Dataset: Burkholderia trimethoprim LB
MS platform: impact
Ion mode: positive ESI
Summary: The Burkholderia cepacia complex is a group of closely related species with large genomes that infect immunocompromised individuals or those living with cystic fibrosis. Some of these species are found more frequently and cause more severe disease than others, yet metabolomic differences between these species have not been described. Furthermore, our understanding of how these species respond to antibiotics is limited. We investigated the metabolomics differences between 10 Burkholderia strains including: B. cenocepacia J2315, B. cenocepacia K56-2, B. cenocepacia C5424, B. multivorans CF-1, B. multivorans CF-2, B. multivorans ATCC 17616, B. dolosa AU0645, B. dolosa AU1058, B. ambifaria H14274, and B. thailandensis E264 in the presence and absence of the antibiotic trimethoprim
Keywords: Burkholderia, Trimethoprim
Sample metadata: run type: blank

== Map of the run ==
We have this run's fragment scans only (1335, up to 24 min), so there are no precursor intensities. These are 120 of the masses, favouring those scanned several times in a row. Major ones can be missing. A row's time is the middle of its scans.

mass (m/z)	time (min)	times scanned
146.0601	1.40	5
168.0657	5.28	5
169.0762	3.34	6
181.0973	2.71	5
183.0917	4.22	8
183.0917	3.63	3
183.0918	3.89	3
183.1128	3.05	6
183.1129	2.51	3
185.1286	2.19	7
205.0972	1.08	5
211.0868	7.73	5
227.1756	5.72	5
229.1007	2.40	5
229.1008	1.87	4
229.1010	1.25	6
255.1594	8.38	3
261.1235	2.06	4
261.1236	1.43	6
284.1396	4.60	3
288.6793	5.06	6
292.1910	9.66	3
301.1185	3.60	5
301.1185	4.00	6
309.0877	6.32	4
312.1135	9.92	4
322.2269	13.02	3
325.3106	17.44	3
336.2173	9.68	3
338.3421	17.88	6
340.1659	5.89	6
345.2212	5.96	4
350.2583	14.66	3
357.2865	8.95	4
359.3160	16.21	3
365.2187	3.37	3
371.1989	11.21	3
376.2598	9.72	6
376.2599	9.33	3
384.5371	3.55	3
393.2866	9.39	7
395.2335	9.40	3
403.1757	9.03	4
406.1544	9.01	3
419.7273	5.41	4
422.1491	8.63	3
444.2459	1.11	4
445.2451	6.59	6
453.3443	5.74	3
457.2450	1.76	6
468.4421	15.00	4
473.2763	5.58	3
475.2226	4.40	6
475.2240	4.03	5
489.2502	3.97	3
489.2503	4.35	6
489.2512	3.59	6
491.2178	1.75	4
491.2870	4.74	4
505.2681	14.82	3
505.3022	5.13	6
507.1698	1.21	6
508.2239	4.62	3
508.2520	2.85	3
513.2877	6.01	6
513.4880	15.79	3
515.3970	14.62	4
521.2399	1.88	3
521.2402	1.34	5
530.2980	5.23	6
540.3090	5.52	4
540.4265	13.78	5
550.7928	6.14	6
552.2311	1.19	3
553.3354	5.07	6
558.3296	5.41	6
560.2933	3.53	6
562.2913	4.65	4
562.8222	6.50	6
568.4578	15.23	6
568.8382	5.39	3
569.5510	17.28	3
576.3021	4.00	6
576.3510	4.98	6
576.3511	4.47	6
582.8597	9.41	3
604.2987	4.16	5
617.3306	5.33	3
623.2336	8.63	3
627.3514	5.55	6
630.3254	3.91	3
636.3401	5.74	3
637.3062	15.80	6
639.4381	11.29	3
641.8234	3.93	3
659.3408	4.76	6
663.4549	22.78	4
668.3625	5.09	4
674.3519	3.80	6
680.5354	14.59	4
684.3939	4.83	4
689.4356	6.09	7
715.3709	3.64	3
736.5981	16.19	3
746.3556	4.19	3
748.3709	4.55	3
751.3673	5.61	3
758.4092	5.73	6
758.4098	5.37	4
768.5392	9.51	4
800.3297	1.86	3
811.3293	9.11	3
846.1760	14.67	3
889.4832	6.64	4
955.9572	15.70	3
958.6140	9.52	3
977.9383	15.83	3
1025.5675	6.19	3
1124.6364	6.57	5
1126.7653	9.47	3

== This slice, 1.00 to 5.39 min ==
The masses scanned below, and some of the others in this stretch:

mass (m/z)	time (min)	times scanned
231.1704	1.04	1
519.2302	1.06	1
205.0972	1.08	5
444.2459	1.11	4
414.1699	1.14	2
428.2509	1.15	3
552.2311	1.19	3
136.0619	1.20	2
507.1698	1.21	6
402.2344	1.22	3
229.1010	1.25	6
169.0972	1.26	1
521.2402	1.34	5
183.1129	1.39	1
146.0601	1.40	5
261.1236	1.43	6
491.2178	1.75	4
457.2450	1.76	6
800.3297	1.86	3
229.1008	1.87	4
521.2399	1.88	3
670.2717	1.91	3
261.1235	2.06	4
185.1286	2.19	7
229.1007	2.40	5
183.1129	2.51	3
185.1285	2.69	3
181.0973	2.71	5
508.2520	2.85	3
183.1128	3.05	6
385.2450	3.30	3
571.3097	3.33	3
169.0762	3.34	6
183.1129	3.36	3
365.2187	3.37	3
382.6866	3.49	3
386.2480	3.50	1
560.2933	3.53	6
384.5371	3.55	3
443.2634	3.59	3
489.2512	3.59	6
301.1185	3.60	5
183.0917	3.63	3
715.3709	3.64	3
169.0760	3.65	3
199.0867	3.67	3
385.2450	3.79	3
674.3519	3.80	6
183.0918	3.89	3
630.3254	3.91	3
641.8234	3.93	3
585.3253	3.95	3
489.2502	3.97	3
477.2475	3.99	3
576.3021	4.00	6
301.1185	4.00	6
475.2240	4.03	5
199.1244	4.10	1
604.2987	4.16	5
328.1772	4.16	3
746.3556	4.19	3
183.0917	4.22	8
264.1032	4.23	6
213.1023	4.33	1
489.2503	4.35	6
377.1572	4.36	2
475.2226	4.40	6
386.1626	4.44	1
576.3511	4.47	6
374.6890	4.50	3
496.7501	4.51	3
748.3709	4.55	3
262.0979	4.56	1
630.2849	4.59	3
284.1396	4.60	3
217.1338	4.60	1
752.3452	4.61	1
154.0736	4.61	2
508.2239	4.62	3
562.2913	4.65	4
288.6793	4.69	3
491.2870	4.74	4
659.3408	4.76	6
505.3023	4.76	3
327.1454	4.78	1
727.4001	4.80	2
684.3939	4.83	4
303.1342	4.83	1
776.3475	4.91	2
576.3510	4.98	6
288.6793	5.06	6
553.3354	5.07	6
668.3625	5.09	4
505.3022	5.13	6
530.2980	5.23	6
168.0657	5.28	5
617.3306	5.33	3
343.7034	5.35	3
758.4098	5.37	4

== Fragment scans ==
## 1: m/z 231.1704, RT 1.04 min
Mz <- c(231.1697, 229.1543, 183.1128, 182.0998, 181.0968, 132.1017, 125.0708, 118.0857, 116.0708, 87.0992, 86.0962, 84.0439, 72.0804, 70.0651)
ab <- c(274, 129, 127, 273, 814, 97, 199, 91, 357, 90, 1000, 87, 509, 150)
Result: C11H23N2O3+; most likely C11H22N2O3 as [M+H]+. No structure assigned.
Structure candidates for C11H22N2O3 [M+H]+, most likely first: Leucylvaline, CC(C)CC(N)C(=O)NC(C(=O)O)C(C)C: 31% | Valylleucine, CC(C)CC(NC(=O)C(N)C(C)C)C(=O)O: 4% | not listed: 65%
Assigned peaks: 70.0651 = C4H8N+ | 72.0804 = C4H10N+ | 84.0439 = C4H6NO+ | 86.0962 = C5H12N+ | 116.0708 = C5H10NO2+ | 118.0857 = C5H12NO2+ | 125.0708 = C6H9N2O+ | 132.1017 = C6H14NO2+ | 183.1128 = C9H15N2O2+ | 231.1697 = C11H23N2O3+ precursor

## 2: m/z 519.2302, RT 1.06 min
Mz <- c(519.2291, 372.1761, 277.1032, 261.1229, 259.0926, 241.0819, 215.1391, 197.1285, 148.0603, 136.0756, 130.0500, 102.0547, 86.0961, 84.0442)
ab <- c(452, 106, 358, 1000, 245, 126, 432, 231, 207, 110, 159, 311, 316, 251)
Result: C21H35N4O11+; most likely C21H34N4O11 as [M+H]+. No structure assigned.
Structure candidates for C21H34N4O11 [M+H]+, most likely first: CC(C)CC(NC(=O)C(N)CCC(=O)O)C(=O)NC(CCC(=O)O)C(=O)NC(CCC(=O)O)C(=O)O (in silico): 7% | CCC(C)C(NC(=O)C(N)CCC(=O)O)C(=O)NC(CCC(=O)O)C(=O)NC(CCC(=O)O)C(=O)O (in silico): 5% | not listed: 88%
Assigned peaks: 84.0442 = C4H6NO+ | 86.0961 = C5H12N+ | 102.0547 = C4H8NO2+ | 130.0500 = C5H8NO3+ | 136.0756 = C8H10NO+ | 148.0603 = C5H10NO4+ | 197.1285 = C10H17N2O2+ | 215.1391 = C10H19N2O3+ | 241.0819 = C10H13N2O5+ | 259.0926 = C10H15N2O6+ | 261.1229 = C14H17N2O3+ | 277.1032 = C10H17N2O7+ | 372.1761 = C16H26N3O7+ | 519.2291 = C21H35N4O11+ precursor

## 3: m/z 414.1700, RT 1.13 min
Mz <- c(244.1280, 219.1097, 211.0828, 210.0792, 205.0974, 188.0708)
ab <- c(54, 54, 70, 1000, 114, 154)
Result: Candidate ion formulas, none certain: C18H28N3O6S+ 0.32.

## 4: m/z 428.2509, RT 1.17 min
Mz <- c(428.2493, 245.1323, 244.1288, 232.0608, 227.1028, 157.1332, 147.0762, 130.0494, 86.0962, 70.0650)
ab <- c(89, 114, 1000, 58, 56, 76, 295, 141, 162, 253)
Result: C19H34N5O6+; most likely C19H33N5O6 as [M+H]+. No structure assigned.
Structure candidates for C19H33N5O6 [M+H]+, most likely first: CCC(C)C(NC(=O)C(C)N)C(=O)N1CCCC1C(=O)NC(CCC(N)=O)C(=O)O (in silico): 10% | CC(C)CC(NC(=O)C(C)N)C(=O)N1CCCC1C(=O)NC(CCC(N)=O)C(=O)O (in silico): 7% | not listed: 83%
Assigned peaks: 70.0650 = C4H8N+ | 86.0962 = C5H12N+ | 130.0494 = C5H8NO3+ | 147.0762 = C5H11N2O3+ | 157.1332 = C8H17N2O+ | 227.1028 = C10H15N2O4+ | 244.1288 = C10H18N3O4+ | 428.2493 = C19H34N5O6+ precursor

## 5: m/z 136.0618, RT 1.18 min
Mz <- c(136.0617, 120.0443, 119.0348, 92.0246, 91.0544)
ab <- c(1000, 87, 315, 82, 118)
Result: The ion is C5H6N5+. Class: Imidazopyrimidines.
Assigned peaks: 92.0246 = C4H2N3+ | 119.0348 = C5H3N4+ | 136.0617 = C5H6N5+ precursor

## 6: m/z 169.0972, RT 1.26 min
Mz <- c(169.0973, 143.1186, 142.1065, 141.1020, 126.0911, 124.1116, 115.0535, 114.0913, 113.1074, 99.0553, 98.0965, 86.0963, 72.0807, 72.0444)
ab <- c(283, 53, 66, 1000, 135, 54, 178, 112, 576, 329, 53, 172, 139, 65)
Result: The ion is C8H13N2O2+.
Structure candidates for C8H12N2O2 [M+H]+, most likely first: Cyclo-(dehydroAla-l-Val), C=C1NC(=O)C(C(C)C)NC1=O: 35% | 3-(2-methylpropylidene)piperazine-2,5-dione, CC(C)C=C1NC(=O)CNC1=O: 5% | Cyclo(-Ala-Pro), CC1N=C(O)C2CCCN2C1=O: 3% | not listed: 57%
Assigned peaks: 72.0444 = C3H6NO+ | 72.0807 = C4H10N+ | 86.0963 = C5H12N+ | 98.0965 = C6H12N+ | 99.0553 = C4H7N2O+ | 113.1074 = C6H13N2+ | 114.0913 = C6H12NO+ | 126.0911 = C7H12NO+ | 141.1020 = C7H13N2O+ | 169.0973 = C8H13N2O2+ precursor

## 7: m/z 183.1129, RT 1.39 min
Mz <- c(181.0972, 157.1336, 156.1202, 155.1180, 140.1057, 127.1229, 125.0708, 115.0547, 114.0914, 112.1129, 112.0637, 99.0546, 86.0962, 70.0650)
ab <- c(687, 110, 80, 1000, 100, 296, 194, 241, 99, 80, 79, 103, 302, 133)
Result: C9H15N2O2+; most likely C9H14N2O2 as [M+H]+. No structure assigned.
Assigned peaks: 70.0650 = C4H8N+ | 86.0962 = C5H12N+ | 99.0546 = C4H7N2O+ | 114.0914 = C6H12NO+ | 125.0708 = C6H9N2O+ | 127.1229 = C7H15N2+ | 155.1180 = C8H15N2O+

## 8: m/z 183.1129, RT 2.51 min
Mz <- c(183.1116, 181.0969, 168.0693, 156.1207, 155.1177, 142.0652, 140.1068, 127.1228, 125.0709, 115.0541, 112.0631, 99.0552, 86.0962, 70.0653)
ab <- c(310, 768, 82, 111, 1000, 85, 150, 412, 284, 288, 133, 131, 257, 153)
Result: C9H15N2O2+; most likely C9H14N2O2 as [M+H]+. No structure assigned.
Assigned peaks: 70.0653 = C4H8N+ | 86.0962 = C5H12N+ | 99.0552 = C4H7N2O+ | 125.0709 = C6H9N2O+ | 127.1228 = C7H15N2+ | 140.1068 = C8H14NO+ | 155.1177 = C8H15N2O+ | 183.1116 = C9H15N2O2+ precursor

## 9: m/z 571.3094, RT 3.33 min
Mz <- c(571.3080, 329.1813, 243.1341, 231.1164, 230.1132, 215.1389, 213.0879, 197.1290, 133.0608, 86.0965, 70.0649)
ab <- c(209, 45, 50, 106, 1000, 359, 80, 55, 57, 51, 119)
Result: C25H43N6O9+; most likely C25H42N6O9 as [M+H]+. No structure assigned. This scan alone may not settle the call.
Structure candidates for C25H42N6O9 [M+H]+, most likely first: CCC(C)C(NC(=O)C(N)CCC(=O)O)C(=O)NC(C(=O)N1CCCC1C(=O)NC(CC(N)=O)C(=O)O)C(C)C: 44% | not listed: 56%
Assigned peaks: 70.0649 = C4H8N+ | 86.0965 = C5H12N+ | 133.0608 = C4H9N2O3+ | 197.1290 = C10H17N2O2+ | 213.0879 = C10H9N6+ | 215.1389 = C10H19N2O3+ | 230.1132 = C9H16N3O4+ | 571.3080 = C25H43N6O9+ precursor

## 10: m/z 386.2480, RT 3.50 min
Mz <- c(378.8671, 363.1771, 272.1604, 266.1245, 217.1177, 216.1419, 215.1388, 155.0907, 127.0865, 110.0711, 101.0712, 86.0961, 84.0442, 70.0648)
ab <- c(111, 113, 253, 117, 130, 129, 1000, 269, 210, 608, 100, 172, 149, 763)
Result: C18H33N4O5+; most likely C18H32N4O5 as [M+H]+. No structure assigned. The selected precursor is its M+1 isotope peak.

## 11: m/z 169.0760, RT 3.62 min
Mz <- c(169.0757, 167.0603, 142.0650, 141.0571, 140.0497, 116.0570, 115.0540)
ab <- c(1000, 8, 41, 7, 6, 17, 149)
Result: C11H8N2, seen as [M+H]+. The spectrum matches Norharman, c1ccc2c(c1)[nH]c1cnccc12 (MSI level 2). Could also be Carboline (c1ccc2c(c1)[nH]c1ncccc12).
Assigned peaks: 115.0540 = C9H7+ | 140.0497 = C10H6N+ | 142.0650 = C10H8N+ | 169.0757 = C11H9N2+ precursor

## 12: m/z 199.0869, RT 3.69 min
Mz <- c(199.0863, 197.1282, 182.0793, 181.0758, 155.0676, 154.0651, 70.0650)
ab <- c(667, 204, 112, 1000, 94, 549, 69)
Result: C12H11N2O+; most likely C12H10N2O as [M+H]+. No structure assigned.
Structure candidates for C12H10N2O [M+H]+, most likely first: OCc1nccc2c1[nH]c1ccccc12: 17% | 9H-pyrido[3,4-b]indol-3-ylmethanol, OCc1cc2c(cn1)[nH]c1ccccc12: 6% | not listed: 77%
Assigned peaks: 154.0651 = C11H8N+ | 181.0758 = C12H9N2+ | 199.0863 = C12H11N2O+ precursor

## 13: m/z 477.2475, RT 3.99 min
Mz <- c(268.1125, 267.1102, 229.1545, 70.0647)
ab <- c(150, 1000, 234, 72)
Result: C22H38KN4O5+; most likely C22H38N4O5 as [M+K]+. No structure assigned. This ion alone may not settle the call.
Assigned peaks: 70.0647 = C4H8N+ | 229.1545 = C11H21N2O3+ | 267.1102 = C11H20KN2O3+

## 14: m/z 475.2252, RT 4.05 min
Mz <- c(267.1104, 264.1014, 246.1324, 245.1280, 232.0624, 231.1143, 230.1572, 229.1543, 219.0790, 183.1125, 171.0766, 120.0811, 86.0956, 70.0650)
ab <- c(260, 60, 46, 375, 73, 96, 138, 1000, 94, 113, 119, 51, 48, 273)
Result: C20H35N4O7S+; most likely C20H34N4O7S as [M+H]+. No structure assigned.
Assigned peaks: 70.0650 = C4H8N+ | 86.0956 = C5H12N+ | 120.0811 = C8H10N+ | 171.0766 = C7H11N2O3+ | 183.1125 = C9H15N2O2+ | 219.0790 = C8H15N2O3S+ | 229.1543 = C11H21N2O3+ | 245.1280 = C14H17N2O2+ | 267.1104 = C13H17NO5+•

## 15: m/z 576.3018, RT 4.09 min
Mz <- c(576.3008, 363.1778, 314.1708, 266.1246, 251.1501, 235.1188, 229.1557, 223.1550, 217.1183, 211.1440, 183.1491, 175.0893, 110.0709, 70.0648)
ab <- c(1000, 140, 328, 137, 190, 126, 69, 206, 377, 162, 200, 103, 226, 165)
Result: Fragments with one fitting formula: 110.0709 C5H8N3+, 70.0648 C4H8N+.

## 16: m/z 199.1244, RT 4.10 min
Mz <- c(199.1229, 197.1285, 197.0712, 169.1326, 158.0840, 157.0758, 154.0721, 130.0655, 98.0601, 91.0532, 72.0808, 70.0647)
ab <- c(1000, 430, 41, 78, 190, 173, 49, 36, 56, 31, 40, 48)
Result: C13H15N2+; most likely C13H14N2 as [M+H]+. No structure assigned.

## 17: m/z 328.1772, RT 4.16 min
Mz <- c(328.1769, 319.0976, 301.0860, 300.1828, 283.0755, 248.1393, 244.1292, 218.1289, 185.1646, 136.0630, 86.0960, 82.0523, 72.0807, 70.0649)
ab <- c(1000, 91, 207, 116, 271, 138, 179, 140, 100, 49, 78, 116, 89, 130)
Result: Fragments with one fitting formula: 86.0960 C5H12N+, 72.0807 C4H10N+, 70.0649 C4H8N+.

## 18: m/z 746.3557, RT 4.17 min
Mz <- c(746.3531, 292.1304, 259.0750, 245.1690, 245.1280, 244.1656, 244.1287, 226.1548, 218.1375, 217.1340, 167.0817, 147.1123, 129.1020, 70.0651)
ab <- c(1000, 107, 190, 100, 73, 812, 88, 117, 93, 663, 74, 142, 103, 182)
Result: C35H52N7O9S+; most likely C35H51N7O9S as [M+H]+. No structure assigned.
Structure candidates for C35H51N7O9S [M+H]+, most likely first: CS(=O)CCC(NC(=O)C1CCC(=O)N1)C(=O)N1CCCC1C(=O)NC(Cc1ccccc1)C(=O)N1CCCC1C(=O)NC(CCCCN)C(=O)O (in silico): 20% | not listed: 80%
Assigned peaks: 70.0651 = C4H8N+ | 129.1020 = C6H13N2O+ | 147.1123 = C6H15N2O2+ | 167.0817 = C8H11N2O2+ | 217.1340 = C13H17N2O+ | 226.1548 = C11H20N3O2+ | 244.1287 = C10H18N3O4+ | 244.1656 = C11H22N3O3+ | 245.1280 = C14H17N2O2+ | 292.1304 = C15H14N7+ | 746.3531 = C35H52N7O9S+ precursor

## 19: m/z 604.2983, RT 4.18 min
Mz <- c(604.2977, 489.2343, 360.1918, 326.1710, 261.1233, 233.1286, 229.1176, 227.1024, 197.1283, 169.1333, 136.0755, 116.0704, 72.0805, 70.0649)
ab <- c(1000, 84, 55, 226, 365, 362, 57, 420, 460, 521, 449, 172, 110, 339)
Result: Likely beta-casochemotide-1, CC(C)C(NC(=O)C1CCCN1C(=O)C(N)Cc1ccc(O)cc1)C(=O)NC(CCC(=O)O)C(=O)N1CCCC1C(=O)O or a close isomer (C29H41N5O9, [M+H]+). Class: Polypeptides.
Assigned peaks: 70.0649 = C4H8N+ | 72.0805 = C4H10N+ | 116.0704 = C5H10NO2+ | 136.0755 = C8H10NO+ | 169.1333 = C9H17N2O+ | 197.1283 = C10H17N2O2+ | 227.1024 = C10H15N2O4+ | 229.1176 = C10H17N2O4+ | 233.1286 = C13H17N2O2+ | 261.1233 = C14H17N2O3+ | 326.1710 = C15H24N3O5+ | 360.1918 = C19H26N3O4+ | 489.2343 = C24H33N4O7+ | 604.2977 = C29H42N5O9+ precursor

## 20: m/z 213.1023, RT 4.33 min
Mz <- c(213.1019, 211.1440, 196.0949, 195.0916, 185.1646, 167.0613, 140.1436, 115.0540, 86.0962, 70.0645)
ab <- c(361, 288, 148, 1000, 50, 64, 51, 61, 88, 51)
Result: C13H13N2O+; most likely C13H12N2O as [M+H]+. No structure assigned.
Structure candidates for C13H12N2O [M+H]+, most likely first: Cordysinin C, CC(O)c1nccc2c1[nH]c1ccccc12: 24% | 2-(9H-beta-Carbolin-1-yl)ethanol, OCCc1nccc2c1[nH]c1ccccc12: 17% | 2-(1H-perimidin-2-yl)ethanol, OCCC1=Nc2cccc3cccc(c23)N1: 6% | 1-(1H-perimidin-2-yl)ethanol, CC(O)C1=Nc2cccc3cccc(c23)N1: 5% | not listed: 48%
Assigned peaks: 70.0645 = C4H8N+ | 115.0540 = C9H7+ | 195.0916 = C13H11N2+ | 213.1019 = C13H13N2O+ precursor

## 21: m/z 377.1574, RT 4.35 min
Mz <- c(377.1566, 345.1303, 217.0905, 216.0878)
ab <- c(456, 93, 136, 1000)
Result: C16H21N6O5+; most likely C16H20N6O5 as [M+H]+. No structure assigned.
Structure candidates for C16H20N6O5 [M+H]+, most likely first: COC(=O)NC(CCc1c(C)nc2n(C)c3nc[nH]c3c(=O)n12)C(=O)OC: 48% | not listed: 52%
Assigned peaks: 216.0878 = C10H10N5O+ | 345.1303 = C15H17N6O4+ | 377.1566 = C16H21N6O5+ precursor

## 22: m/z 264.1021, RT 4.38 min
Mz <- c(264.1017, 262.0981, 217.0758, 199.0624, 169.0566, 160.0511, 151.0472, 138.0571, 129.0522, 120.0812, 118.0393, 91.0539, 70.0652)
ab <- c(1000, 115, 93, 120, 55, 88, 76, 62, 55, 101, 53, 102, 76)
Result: Best ion formula, uncertain: C17H14NO2+. This scan alone may not settle the call.

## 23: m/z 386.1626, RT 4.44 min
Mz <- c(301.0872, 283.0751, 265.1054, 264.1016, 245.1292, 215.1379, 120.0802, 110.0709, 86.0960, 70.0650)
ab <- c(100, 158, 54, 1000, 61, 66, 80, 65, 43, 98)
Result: Fragments with one fitting formula: 120.0802 C8H10N+, 110.0709 C5H8N3+, 70.0650 C4H8N+.

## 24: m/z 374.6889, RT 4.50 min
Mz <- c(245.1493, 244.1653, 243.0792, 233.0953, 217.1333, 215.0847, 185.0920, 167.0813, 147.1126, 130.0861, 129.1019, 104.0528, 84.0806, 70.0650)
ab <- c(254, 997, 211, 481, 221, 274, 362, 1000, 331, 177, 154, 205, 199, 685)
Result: Fragments with one fitting formula: 167.0813 C8H11N2O2+, 147.1126 C6H15N2O2+, 130.0861 C6H12NO2+, 129.1019 C6H13N2O+, 84.0806 C5H10N+, 70.0650 C4H8N+.

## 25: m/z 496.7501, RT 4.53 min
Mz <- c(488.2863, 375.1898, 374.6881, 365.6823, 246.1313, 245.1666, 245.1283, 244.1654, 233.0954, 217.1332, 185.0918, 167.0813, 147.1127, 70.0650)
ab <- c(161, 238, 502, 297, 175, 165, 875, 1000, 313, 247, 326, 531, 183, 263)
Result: Fragments with one fitting formula: 167.0813 C8H11N2O2+, 147.1127 C6H15N2O2+, 70.0650 C4H8N+.

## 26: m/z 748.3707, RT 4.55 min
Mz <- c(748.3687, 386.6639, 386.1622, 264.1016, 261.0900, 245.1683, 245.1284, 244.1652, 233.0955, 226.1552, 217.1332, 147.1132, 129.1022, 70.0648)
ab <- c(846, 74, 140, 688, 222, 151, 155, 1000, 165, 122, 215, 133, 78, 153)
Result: C35H54N7O9S+; most likely C35H53N7O9S as [M+H]+. No structure assigned.
Structure candidates for C35H53N7O9S [M+H]+, most likely first: CSCCC(NC(=O)C(N)CCC(=O)O)C(=O)N1CCCC1C(=O)NC(Cc1ccccc1)C(=O)N1CCCC1C(=O)NC(CCCCN)C(=O)O: 48% | not listed: 52%
Assigned peaks: 70.0648 = C4H8N+ | 129.1022 = C6H13N2O+ | 147.1132 = C6H15N2O2+ | 217.1332 = C13H17N2O+ | 226.1552 = C11H20N3O2+ | 244.1652 = C11H22N3O3+ | 245.1284 = C14H17N2O2+ | 748.3687 = C35H54N7O9S+ precursor

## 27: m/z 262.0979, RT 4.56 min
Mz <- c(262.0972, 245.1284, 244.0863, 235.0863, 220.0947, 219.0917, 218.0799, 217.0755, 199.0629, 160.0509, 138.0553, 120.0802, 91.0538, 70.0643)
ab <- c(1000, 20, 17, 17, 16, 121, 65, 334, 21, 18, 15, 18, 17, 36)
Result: C16H12N3O+; most likely C16H11N3O as [M+H]+. No structure assigned.
Structure candidates for C16H11N3O [M+H]+, most likely first: 10H-indolo[3,2-b]quinoline-11-carboxamide, NC(=O)c1c2ccccc2nc2c1[nH]c1ccccc12: 49% | 5-cyanobenzo[b][1]benzazepine-11-carboxamide, N#CC1=Cc2ccccc2N(C(N)=O)c2ccccc21: 3% | not listed: 48%
Assigned peaks: 91.0538 = C7H7+ | 160.0509 = C8H6N3O+ | 217.0755 = C15H9N2+ | 219.0917 = C15H11N2+ | 235.0863 = C15H11N2O+ | 244.0863 = C16H10N3+ | 262.0972 = C16H12N3O+ precursor

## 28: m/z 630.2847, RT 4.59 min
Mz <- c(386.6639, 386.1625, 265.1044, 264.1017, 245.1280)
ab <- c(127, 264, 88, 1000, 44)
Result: Candidate ion formulas, none certain: C32H44N3O8S+ 0.15.

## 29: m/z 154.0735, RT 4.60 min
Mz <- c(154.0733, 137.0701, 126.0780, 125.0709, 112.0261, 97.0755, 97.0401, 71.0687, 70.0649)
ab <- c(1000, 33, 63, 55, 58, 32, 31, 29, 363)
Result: Mass differences fit CO to 126.0780, C3H6 to 112.0261. Fragments with one fitting formula: 125.0709 C6H9N2O+, 97.0755 C5H9N2+, 97.0401 C4H5N2O+.

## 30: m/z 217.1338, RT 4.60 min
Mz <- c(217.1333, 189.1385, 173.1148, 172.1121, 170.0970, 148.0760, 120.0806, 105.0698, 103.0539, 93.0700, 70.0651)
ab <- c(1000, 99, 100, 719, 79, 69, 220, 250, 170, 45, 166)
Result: The ion is C13H17N2O+.
Assigned peaks: 70.0651 = C4H8N+ | 93.0700 = C7H9+ | 103.0539 = C8H7+ | 105.0698 = C8H9+ | 120.0806 = C8H10N+ | 148.0760 = C9H10NO+ | 170.0970 = C12H12N+ | 172.1121 = C12H14N+ | 189.1385 = C12H17N2+ | 217.1333 = C13H17N2O+ precursor

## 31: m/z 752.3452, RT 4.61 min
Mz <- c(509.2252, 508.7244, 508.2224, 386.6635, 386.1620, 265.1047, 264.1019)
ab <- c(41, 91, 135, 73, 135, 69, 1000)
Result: Best ion formula, uncertain: C35H51N7NaO8S+. This ion alone may not settle the call.

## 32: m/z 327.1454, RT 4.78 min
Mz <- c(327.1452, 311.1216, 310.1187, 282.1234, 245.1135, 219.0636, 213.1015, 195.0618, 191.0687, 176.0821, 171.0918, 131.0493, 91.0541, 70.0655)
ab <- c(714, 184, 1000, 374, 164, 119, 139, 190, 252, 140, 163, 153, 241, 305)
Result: C17H19N4O3+ fits the precursor's mass; [M+H]+ of C17H18N4O3. Structure not assigned.
Assigned peaks: 70.0655 = C4H8N+ | 91.0541 = C7H7+ | 131.0493 = C9H7O+ | 171.0918 = C11H11N2+ | 176.0821 = C9H10N3O+ | 191.0687 = C9H9N3O2+• | 213.1015 = C13H13N2O+ | 219.0636 = C10H9N3O3+• | 282.1234 = C16H16N3O2+ | 310.1187 = C17H16N3O3+ | 327.1452 = C17H19N4O3+ precursor

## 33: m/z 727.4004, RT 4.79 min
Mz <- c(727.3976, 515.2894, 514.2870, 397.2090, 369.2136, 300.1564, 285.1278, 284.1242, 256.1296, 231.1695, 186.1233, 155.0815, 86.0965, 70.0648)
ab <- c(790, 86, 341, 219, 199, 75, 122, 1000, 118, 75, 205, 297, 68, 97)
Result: C32H55N8O11+; most likely C32H54N8O11 as [M+H]+. No structure assigned. Class: Carboxylic acids and derivatives.
Structure candidates for C32H54N8O11 [M+H]+, most likely first: CCC(C)C(NC(=O)C(CCC(=O)O)NC(=O)CNC(=O)C1CCCN1C(=O)C(NC(=O)C(N)CC(N)=O)C(C)C)C(=O)NC(C(=O)O)C(C)C (in silico): 8% | CC(C)CC(NC(=O)C(CCC(=O)O)NC(=O)CNC(=O)C1CCCN1C(=O)C(NC(=O)C(N)CC(N)=O)C(C)C)C(=O)NC(C(=O)O)C(C)C (in silico): 3% | not listed: 89%
Assigned peaks: 70.0648 = C4H8N+ | 86.0965 = C5H12N+ | 155.0815 = C7H11N2O2+ | 186.1233 = C8H16N3O2+ | 231.1695 = C11H23N2O3+ | 300.1564 = C14H18N7O+ | 514.2870 = C23H40N5O8+ | 727.3976 = C32H55N8O11+ precursor

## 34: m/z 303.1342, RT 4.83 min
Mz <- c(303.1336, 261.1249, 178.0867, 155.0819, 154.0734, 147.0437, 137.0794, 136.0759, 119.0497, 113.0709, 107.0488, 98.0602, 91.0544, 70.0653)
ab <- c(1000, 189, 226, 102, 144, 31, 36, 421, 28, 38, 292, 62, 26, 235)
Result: C16H19N2O4+; most likely C16H18N2O4 as [M+H]+. No structure assigned.
Structure candidates for C16H18N2O4 [M+H]+, most likely first: CC(=O)Oc1ccc(CC2NC(=O)C3CCCN3C2=O)cc1 (in silico): 22% | not listed: 78%
Assigned peaks: 70.0653 = C4H8N+ | 91.0544 = C7H7+ | 98.0602 = C5H8NO+ | 107.0488 = C7H7O+ | 113.0709 = C5H9N2O+ | 119.0497 = C8H7O+ | 136.0759 = C8H10NO+ | 147.0437 = C9H7O2+ | 154.0734 = C7H10N2O2+• | 155.0819 = C7H11N2O2+ | 178.0867 = C10H12NO2+ | 303.1336 = C16H19N2O4+ precursor

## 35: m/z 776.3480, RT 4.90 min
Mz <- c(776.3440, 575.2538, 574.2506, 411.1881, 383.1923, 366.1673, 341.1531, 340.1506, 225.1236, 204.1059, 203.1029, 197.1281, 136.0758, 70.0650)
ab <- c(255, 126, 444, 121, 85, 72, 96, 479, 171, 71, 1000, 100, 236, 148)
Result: C35H50N7O13+; most likely C35H49N7O13 as [M+H]+. No structure assigned.
Structure candidates for C35H49N7O13 [M+H]+, most likely first: CC(C)CC(NC(=O)C1CCC(=O)N1)C(=O)NC(CC(=O)O)C(=O)NC(C)C(=O)NC(Cc1ccc(O)cc1)C(=O)N1CCCC1C(=O)NC(CO)C(=O)O (in silico): 15% | not listed: 85%
Assigned peaks: 70.0650 = C4H8N+ | 136.0758 = C8H10NO+ | 197.1281 = C10H17N2O2+ | 225.1236 = C11H17N2O3+ | 366.1673 = C18H20N7O2+ | 383.1923 = C17H27N4O6+ | 776.3440 = C35H50N7O13+ precursor

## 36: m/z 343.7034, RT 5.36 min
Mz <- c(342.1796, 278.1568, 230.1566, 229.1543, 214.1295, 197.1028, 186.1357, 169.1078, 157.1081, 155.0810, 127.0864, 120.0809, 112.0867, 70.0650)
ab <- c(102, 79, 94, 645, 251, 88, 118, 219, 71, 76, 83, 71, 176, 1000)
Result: Fragments with one fitting formula: 127.0864 C6H11N2O+, 120.0809 C8H10N+, 112.0867 C5H10N3+, 70.0650 C4H8N+.

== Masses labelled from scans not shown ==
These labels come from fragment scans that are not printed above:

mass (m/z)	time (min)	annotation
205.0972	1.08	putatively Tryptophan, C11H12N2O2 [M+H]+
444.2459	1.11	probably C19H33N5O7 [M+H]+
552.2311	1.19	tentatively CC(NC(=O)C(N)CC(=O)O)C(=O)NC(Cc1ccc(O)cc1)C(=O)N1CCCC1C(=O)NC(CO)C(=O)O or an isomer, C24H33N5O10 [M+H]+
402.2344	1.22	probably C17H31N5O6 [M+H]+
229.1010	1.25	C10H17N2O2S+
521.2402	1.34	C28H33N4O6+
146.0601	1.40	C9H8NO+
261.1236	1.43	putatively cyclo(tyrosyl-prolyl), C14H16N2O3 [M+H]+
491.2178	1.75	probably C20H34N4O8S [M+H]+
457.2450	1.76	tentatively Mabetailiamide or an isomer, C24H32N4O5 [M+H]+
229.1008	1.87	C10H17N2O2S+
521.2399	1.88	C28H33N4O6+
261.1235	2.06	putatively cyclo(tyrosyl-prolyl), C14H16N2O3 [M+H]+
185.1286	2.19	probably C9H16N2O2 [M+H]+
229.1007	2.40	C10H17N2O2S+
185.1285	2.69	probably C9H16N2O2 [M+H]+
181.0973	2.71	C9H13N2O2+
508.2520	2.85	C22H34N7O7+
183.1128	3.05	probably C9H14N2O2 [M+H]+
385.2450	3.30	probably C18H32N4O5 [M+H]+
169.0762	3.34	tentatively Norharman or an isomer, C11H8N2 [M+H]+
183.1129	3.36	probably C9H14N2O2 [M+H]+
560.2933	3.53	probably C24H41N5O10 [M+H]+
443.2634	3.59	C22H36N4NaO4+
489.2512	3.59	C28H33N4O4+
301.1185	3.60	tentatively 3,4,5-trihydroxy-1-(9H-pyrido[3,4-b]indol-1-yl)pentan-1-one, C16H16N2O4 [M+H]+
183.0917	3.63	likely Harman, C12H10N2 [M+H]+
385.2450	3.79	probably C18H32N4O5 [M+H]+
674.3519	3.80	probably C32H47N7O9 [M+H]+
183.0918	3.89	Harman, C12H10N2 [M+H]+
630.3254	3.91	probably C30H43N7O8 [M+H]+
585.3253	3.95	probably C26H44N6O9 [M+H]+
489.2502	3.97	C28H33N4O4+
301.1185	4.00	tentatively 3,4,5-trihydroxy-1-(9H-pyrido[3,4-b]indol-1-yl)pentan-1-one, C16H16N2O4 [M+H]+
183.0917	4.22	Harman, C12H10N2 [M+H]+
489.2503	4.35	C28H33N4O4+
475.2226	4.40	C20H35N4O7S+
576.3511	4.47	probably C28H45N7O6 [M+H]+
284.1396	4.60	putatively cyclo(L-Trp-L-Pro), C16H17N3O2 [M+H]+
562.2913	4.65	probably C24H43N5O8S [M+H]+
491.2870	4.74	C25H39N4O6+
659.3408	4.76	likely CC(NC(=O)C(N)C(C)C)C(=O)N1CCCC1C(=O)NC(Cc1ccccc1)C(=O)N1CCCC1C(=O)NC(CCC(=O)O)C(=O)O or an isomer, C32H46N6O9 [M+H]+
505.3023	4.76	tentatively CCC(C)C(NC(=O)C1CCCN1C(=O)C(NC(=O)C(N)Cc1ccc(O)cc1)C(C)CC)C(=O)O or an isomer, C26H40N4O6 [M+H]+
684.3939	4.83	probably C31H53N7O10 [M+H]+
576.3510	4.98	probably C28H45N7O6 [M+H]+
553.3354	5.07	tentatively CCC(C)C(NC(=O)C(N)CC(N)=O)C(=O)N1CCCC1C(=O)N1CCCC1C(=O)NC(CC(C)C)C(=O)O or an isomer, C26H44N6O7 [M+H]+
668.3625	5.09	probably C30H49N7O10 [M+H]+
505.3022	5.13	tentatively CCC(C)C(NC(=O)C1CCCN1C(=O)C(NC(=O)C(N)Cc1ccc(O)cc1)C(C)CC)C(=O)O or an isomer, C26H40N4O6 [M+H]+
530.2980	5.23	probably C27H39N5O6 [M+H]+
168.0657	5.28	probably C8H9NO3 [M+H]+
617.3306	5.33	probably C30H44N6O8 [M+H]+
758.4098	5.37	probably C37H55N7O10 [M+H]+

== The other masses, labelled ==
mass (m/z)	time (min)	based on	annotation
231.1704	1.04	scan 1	probably C11H22N2O3 [M+H]+
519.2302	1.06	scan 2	probably C21H34N4O11 [M+H]+
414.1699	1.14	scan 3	unknown
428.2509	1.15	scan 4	probably C19H33N5O6 [M+H]+
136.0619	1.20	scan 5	C5H6N5+
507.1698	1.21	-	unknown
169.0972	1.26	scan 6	C8H13N2O2+
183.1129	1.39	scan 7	probably C9H14N2O2 [M+H]+
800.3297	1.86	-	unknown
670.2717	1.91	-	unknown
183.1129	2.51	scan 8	probably C9H14N2O2 [M+H]+
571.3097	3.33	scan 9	probably C25H42N6O9 [M+H]+
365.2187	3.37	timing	probably [2M+H]+ of the molecule that gives 183.1129 (C9H14N2O2)
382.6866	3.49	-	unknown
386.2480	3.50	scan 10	perhaps an isotope peak of C18H33N4O5+
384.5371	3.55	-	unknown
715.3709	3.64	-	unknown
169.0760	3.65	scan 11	putatively Norharman or an isomer, C11H8N2 [M+H]+
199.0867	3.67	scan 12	probably C12H10N2O [M+H]+
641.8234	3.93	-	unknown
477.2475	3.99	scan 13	probably C22H38N4O5 [M+K]+
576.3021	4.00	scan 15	unknown
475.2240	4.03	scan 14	probably C20H34N4O7S [M+H]+
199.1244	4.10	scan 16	probably C13H14N2 [M+H]+
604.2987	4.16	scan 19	likely beta-casochemotide-1 or an isomer, C29H41N5O9 [M+H]+
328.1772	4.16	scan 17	unknown
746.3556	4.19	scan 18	probably C35H51N7O9S [M+H]+
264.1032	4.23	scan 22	tentatively C17H14NO2+
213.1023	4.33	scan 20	probably C13H12N2O [M+H]+
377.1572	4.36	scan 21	probably C16H20N6O5 [M+H]+
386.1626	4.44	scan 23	unknown
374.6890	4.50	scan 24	unknown
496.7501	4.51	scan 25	unknown
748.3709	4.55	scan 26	probably C35H53N7O9S [M+H]+
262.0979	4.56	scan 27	probably C16H11N3O [M+H]+
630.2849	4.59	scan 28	unknown
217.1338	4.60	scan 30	C13H17N2O+
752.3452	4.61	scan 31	tentatively C35H51N7NaO8S+
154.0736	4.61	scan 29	unknown
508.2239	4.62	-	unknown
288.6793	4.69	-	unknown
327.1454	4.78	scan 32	probably C17H18N4O3 [M+H]+
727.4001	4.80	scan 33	probably C32H54N8O11 [M+H]+
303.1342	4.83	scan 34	probably C16H18N2O4 [M+H]+
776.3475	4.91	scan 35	probably C35H49N7O13 [M+H]+
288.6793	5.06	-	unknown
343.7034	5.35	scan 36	unknown

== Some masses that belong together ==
- At 3.36 min, 2 masses probably come from one molecule, C9H14N2O2: 183.1129 [M+H]+ and 365.2187 [2M+H]+.